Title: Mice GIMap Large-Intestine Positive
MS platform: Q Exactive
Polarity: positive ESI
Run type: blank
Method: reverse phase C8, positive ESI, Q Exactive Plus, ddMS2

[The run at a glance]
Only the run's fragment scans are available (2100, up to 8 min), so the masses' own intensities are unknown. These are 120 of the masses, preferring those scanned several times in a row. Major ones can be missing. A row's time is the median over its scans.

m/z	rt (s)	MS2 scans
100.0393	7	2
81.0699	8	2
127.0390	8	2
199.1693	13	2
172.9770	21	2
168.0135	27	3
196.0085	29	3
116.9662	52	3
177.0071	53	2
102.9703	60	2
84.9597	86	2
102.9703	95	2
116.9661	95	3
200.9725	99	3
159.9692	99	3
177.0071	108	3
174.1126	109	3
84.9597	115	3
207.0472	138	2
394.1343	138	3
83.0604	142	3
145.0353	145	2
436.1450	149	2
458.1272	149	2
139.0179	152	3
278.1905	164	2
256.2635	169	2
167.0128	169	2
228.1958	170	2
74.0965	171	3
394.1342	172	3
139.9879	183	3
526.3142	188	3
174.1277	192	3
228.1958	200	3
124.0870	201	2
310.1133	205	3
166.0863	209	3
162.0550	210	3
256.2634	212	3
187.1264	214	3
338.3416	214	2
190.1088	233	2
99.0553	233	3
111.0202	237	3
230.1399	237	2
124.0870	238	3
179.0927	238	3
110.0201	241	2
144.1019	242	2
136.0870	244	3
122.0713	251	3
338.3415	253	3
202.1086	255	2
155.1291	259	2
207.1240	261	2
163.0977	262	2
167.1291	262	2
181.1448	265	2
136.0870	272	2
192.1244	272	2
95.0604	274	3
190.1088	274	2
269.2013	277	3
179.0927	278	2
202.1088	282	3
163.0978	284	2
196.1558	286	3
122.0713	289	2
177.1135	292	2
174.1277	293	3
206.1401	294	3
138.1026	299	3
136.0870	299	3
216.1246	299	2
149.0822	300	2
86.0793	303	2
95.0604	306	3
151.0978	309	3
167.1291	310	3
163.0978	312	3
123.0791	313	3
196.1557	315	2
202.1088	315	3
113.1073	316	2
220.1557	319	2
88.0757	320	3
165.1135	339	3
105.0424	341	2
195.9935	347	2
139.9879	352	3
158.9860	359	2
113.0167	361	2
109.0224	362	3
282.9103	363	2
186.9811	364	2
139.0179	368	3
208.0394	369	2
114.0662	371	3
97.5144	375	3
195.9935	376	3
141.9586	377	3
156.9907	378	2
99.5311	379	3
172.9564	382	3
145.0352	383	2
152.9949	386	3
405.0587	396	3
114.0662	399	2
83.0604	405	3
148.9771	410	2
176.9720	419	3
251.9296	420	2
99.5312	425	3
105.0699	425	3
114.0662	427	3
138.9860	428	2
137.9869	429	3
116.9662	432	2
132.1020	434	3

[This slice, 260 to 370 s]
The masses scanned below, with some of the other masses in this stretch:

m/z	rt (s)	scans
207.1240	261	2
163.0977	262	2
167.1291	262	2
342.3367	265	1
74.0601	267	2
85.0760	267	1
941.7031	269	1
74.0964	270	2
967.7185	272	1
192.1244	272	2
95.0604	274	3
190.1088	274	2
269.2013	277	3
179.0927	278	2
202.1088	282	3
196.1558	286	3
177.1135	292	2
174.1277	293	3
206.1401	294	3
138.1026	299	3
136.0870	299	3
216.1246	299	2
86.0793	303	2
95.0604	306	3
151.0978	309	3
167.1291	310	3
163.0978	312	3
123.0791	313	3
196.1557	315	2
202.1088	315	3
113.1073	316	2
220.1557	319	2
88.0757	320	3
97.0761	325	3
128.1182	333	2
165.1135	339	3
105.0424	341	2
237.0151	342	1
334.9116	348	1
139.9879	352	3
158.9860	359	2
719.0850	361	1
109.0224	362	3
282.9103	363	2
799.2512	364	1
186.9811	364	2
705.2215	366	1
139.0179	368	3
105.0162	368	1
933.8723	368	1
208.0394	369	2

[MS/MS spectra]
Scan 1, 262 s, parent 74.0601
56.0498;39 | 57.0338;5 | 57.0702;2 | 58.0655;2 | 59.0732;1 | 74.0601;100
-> Tentatively Aminoacetone, CC(=O)CN (C3H7NO, [M+H]+). Confidence 0.52.
Candidates for C3H7NO [M+H]+, with the chance of each:
  Aminoacetone, CC(=O)CN 0.52
  other 0.48
Peak assignments:
  56.0498 C3H6N+ (H2O lost)
  57.0338 C3H5O+ (NH3 lost)
  74.0601 C3H8NO+ (precursor)

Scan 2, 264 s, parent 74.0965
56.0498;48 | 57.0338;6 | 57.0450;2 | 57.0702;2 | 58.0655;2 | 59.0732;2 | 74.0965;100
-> Ion formula probably C4H12N+.

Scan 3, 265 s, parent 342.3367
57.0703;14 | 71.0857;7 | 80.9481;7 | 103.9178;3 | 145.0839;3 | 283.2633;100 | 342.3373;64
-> [M]+ of C21H44NO2; probably hexadecanoylcholine, CCCCCCCCCCCCCCCC(=O)OCC[N+](C)(C)C or a near isomer. Confidence 0.70. Likely class: Organonitrogen compounds.
Peak assignments:
  57.0703 C4H9+
  71.0857 C5H11+
  283.2633 C18H35O2+ (C3H9N lost)
  342.3373 C21H44NO2+ (precursor)

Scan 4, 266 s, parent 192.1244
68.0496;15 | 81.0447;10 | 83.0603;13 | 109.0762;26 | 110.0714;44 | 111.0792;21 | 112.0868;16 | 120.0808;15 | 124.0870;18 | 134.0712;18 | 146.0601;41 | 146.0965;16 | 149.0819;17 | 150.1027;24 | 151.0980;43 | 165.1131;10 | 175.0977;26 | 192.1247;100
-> Ion formula probably C9H14N5+. Confidence 0.78.
Peak assignments:
  68.0496 C4H6N+
  81.0447 C4H5N2+
  83.0603 C4H7N2+
  109.0762 C6H9N2+ (C3H5N3 lost)
  110.0714 C5H8N3+ (C4H6N2 lost)
  112.0868 C5H10N3+ (C4H4N2 lost)
  124.0870 C6H10N3+ (C3H4N2 lost)
  134.0712 C7H8N3+ (C2H6N2 lost)
  149.0819 C7H9N4+ (C2H5N lost)
  150.1027 C8H12N3+ (CH2N2 lost)
  151.0980 C7H11N4+ (C2H3N lost)
  165.1131 C8H13N4+ (HCN lost)
  175.0977 C9H11N4+ (NH3 lost)
  192.1247 C9H14N5+ (precursor)

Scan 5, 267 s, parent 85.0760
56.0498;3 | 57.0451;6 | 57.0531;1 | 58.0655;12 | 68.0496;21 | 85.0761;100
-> Composition C4H9N2+; not identified further. This scan alone may not settle the call. Confidence 0.98.
Peak assignments:
  56.0498 C3H6N+ (CH3N lost)
  57.0451 C2H5N2+ (C2H4 lost)
  58.0655 C3H8N+ (HCN lost)
  68.0496 C4H6N+ (NH3 lost)
  85.0761 C4H9N2+ (precursor)

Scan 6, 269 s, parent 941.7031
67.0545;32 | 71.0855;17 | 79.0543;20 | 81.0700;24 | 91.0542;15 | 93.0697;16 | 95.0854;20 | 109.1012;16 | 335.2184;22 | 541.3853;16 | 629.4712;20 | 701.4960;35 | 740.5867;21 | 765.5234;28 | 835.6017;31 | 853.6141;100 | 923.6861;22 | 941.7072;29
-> By mass alone: 109.1012 C8H13+, 95.0854 C7H11+, 93.0697 C7H9+, 91.0542 C7H7+, 81.0700 C6H9+, 79.0543 C6H7+, 71.0855 C5H11+, 67.0545 C5H7+. Often a marker: 91.0542 (benzyl or tropylium); isomers are possible. No formula scored well. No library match.

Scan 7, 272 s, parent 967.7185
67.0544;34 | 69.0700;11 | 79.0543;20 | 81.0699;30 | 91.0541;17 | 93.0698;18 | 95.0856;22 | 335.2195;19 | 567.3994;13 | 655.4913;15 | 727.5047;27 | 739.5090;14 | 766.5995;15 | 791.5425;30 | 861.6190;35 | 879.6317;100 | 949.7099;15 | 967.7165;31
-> Mass differences fit H2O to 949.7099. By mass alone: 95.0856 C7H11+, 93.0698 C7H9+, 91.0541 C7H7+, 81.0699 C6H9+, 79.0543 C6H7+, 69.0700 C5H9+, 67.0544 C5H7+. Often a marker: 91.0541 (benzyl or tropylium); isomers are possible. No formula scored well. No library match.

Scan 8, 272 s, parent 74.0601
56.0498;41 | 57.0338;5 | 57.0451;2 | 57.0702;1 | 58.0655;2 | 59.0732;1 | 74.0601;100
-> Likely formula C3H7NO ([M+H]+, ion C3H8NO+). Confidence 0.94.
Candidates for C3H7NO [M+H]+, with the chance of each:
  Aminoacetone, CC(=O)CN 0.42
  Acetone oxime, CC(C)=NO 0.06
  N-Methylacetamide, CNC(C)=O 0.03
  3-Aminopropanal, NCCC=O 0.03
  other 0.46
Peak assignments:
  56.0498 C3H6N+ (H2O lost)
  57.0338 C3H5O+ (NH3 lost)
  74.0601 C3H8NO+ (precursor)

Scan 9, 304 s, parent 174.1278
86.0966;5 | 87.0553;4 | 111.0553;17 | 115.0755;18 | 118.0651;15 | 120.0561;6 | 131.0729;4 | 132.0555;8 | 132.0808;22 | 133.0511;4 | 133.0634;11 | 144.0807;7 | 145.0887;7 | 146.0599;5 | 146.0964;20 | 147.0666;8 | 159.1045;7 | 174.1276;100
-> Composition C12H16N+; not identified further. Confidence 1.00.
Candidates, with the chance of each:
  2,2,4-Trimethyl-1,2-dihydroquinoline, CC1=CC(C)(C)Nc2ccccc21 as [M+H]+ 0.12
  2-(1,2,3,4-tetrahydroquinolin-2-yl)propan-2-ol, CC(C)(O)C1CCc2ccccc2N1 as [M+H-H2O]+ 0.05
  other 0.83
Peak assignments:
  86.0966 C5H12N+ (C7H4 lost)
  118.0651 C8H8N+ (C4H8 lost)
  131.0729 C9H9N+•
  132.0808 C9H10N+ (C3H6 lost)
  144.0807 C10H10N+ (C2H6 lost)
  145.0887 C10H11N+•
  146.0964 C10H12N+ (C2H4 lost)
  159.1045 C11H13N+•
  174.1276 C12H16N+ (precursor)

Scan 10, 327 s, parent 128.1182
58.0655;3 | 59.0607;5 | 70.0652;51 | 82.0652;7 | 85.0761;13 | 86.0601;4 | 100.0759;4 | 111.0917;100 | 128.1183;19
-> Likely formula C6H13N3 ([M+H]+, ion C6H14N3+). Confidence 0.91.
Candidates for C6H13N3 [M+H]+, with the chance of each:
  2-(2-methyl-4,5-dihydroimidazol-1-yl)ethanamine, CC1=NCCN1CCN 0.23
  (2-methyl-1,4,5,6-tetrahydropyrimidin-6-yl)methanamine, CC1=NCCC(CN)N1 0.06
  2,6-dimethyl-1,4,5,6-tetrahydropyrimidin-4-amine, CC1=NC(N)CC(C)N1 0.04
  other 0.67
Peak assignments:
  59.0607 C2H7N2+ (C4H7N lost)
  70.0652 C4H8N+ (C2H6N2 lost)
  82.0652 C5H8N+ (CH6N2 lost)
  85.0761 C4H9N2+ (C2H5N lost)
  111.0917 C6H11N2+ (NH3 lost)
  128.1183 C6H14N3+ (precursor)

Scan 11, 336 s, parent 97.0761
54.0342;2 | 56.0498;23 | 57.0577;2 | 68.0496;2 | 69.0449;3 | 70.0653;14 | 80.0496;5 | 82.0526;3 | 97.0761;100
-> Composition C5H9N2+; not identified further. Confidence 1.00.
Peak assignments:
  54.0342 C3H4N+ (C2H5N lost)
  56.0498 C3H6N+ (C2H3N lost)
  68.0496 C4H6N+ (CH3N lost)
  69.0449 C3H5N2+ (C2H4 lost)
  70.0653 C4H8N+ (HCN lost)
  80.0496 C5H6N+ (NH3 lost)
  97.0761 C5H9N2+ (precursor)

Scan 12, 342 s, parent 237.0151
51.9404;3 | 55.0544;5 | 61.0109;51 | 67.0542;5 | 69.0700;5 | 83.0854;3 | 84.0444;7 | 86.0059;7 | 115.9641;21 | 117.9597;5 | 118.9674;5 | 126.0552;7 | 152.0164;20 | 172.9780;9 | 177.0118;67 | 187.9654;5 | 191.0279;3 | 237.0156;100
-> Likely formula C10H8N2OS2 ([M+H]+, ion C10H9N2OS2+). Confidence 0.93. Likely class: Benzothiazoles.
Candidates for C10H8N2OS2 [M+H]+, with the chance of each:
  2-(4,5-dihydro-1,3-thiazol-2-yl)-1,3-benzothiazol-6-ol, Oc1ccc2nc(C3=NCCS3)sc2c1 0.53
  other 0.47
Peak assignments:
  61.0109 C2H5S+
  84.0444 C4H6NO+
  86.0059 C3H4NS+
  152.0164 C7H6NOS+ (C3H3NS lost)
  177.0118 C8H5N2OS+ (C2H4S lost)
  191.0279 C9H7N2OS+ (CH2S lost)
  237.0156 C10H9N2OS2+ (precursor)

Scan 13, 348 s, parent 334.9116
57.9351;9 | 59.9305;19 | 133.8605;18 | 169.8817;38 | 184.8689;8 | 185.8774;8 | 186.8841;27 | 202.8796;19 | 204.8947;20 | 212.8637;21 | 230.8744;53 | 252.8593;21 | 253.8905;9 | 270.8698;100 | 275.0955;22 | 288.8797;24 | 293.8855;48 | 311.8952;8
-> Reads as inorganic or metal-containing ion. Confidence 0.80.

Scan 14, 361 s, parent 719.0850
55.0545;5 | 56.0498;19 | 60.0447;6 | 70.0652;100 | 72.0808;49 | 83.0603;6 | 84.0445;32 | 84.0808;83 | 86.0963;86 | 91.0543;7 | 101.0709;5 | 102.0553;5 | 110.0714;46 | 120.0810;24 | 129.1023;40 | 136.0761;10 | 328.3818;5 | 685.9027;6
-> By mass alone: 136.0761 C8H10NO+, 129.1023 C6H13N2O+, 120.0810 C8H10N+, 110.0714 C5H8N3+, 102.0553 C4H8NO2+, 101.0709 C4H9N2O+, 91.0543 C7H7+, 86.0963 C5H12N+, 84.0808 C5H10N+, 84.0445 C4H6NO+, 83.0603 C4H7N2+, 72.0808 C4H10N+, 70.0652 C4H8N+, 60.0447 C2H6NO+, 56.0498 C3H6N+, 55.0545 C4H7+. Often a marker: 120.0810 (phenylalanine immonium), 110.0714 (histidine immonium), 86.0963 (leucine or isoleucine immonium); isomers are possible. No formula scored well. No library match.

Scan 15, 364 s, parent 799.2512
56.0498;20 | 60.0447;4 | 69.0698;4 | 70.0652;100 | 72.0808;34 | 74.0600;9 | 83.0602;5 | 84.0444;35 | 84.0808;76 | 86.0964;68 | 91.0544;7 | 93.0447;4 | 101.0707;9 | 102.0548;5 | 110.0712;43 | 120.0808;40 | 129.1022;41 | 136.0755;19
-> By mass alone: 136.0755 C8H10NO+, 129.1022 C6H13N2O+, 120.0808 C8H10N+, 110.0712 C5H8N3+, 101.0707 C4H9N2O+, 91.0544 C7H7+, 86.0964 C5H12N+, 84.0808 C5H10N+, 84.0444 C4H6NO+, 74.0600 C3H8NO+, 72.0808 C4H10N+, 70.0652 C4H8N+, 56.0498 C3H6N+. Often a marker: 136.0755 (tyrosine immonium), 120.0808 (phenylalanine immonium), 110.0712 (histidine immonium); isomers are possible. No formula scored well. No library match.

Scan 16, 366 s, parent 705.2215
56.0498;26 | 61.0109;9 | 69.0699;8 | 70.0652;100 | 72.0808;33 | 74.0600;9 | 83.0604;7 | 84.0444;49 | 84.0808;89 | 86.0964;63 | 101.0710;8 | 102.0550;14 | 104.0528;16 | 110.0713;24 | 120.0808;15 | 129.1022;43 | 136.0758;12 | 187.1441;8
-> By mass alone: 136.0758 C8H10NO+, 129.1022 C6H13N2O+, 120.0808 C8H10N+, 110.0713 C5H8N3+, 102.0550 C4H8NO2+, 101.0710 C4H9N2O+, 86.0964 C5H12N+, 84.0808 C5H10N+, 84.0444 C4H6NO+, 83.0604 C4H7N2+, 74.0600 C3H8NO+, 72.0808 C4H10N+, 70.0652 C4H8N+, 69.0699 C5H9+, 56.0498 C3H6N+. Often a marker: 110.0713 (histidine immonium), 86.0964 (leucine or isoleucine immonium), 84.0808 (lysine or pipecolate immonium); isomers are possible. No formula scored well. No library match.

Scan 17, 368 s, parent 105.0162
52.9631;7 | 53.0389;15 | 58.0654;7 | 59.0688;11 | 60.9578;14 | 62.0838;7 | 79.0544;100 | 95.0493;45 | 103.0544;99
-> No formula scored well. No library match.

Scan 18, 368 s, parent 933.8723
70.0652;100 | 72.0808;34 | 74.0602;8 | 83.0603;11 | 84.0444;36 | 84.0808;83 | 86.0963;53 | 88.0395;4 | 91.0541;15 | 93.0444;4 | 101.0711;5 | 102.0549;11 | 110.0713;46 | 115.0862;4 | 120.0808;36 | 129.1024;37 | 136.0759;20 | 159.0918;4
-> By mass alone: 136.0759 C8H10NO+, 129.1024 C6H13N2O+, 120.0808 C8H10N+, 110.0713 C5H8N3+, 102.0549 C4H8NO2+, 91.0541 C7H7+, 86.0963 C5H12N+, 84.0808 C5H10N+, 84.0444 C4H6NO+, 83.0603 C4H7N2+, 74.0602 C3H8NO+, 72.0808 C4H10N+, 70.0652 C4H8N+. Often a marker: 136.0759 (tyrosine immonium), 120.0808 (phenylalanine immonium), 110.0713 (histidine immonium); isomers are possible. No formula scored well. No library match.

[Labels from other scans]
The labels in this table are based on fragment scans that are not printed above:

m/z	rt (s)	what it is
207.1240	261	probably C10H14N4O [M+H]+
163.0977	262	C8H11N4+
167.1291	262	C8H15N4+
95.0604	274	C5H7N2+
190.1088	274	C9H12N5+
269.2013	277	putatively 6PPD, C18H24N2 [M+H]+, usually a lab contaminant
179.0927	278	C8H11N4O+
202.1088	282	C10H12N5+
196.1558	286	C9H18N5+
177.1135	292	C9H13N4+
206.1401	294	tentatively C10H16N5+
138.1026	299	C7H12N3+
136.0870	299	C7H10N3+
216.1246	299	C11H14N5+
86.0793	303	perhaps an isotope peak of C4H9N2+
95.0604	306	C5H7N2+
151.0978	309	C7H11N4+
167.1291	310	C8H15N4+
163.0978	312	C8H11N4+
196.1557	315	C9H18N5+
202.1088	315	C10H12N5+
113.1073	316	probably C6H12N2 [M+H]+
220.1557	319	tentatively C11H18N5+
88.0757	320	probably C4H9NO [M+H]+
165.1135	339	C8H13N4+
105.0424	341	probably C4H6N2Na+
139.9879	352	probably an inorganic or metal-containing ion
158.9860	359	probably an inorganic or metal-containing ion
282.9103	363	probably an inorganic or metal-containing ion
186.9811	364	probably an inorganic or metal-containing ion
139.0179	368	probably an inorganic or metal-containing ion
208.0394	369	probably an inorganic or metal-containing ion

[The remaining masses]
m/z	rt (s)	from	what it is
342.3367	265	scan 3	likely hexadecanoylcholine or an isomer, C21H44NO2 [M]+
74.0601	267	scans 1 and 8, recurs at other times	tentatively Aminoacetone, C3H7NO [M+H]+ (perhaps background, or a peak's tail)
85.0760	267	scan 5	probably C4H9N2+
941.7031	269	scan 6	unknown
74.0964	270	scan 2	tentatively C4H12N+
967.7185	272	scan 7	unknown
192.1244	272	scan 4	tentatively C9H14N5+
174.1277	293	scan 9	C12H16N+
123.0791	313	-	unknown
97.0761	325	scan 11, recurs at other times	C5H9N2+ (perhaps background, or a peak's tail)
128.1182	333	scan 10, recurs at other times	probably C6H13N3 [M+H]+ (perhaps background, or a peak's tail)
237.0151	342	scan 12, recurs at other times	probably C10H8N2OS2 [M+H]+ (perhaps background, or a peak's tail)
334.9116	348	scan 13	probably an inorganic or metal-containing ion
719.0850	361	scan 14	unknown
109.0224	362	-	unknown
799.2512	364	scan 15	unknown
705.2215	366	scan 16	unknown
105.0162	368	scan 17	unknown
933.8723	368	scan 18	unknown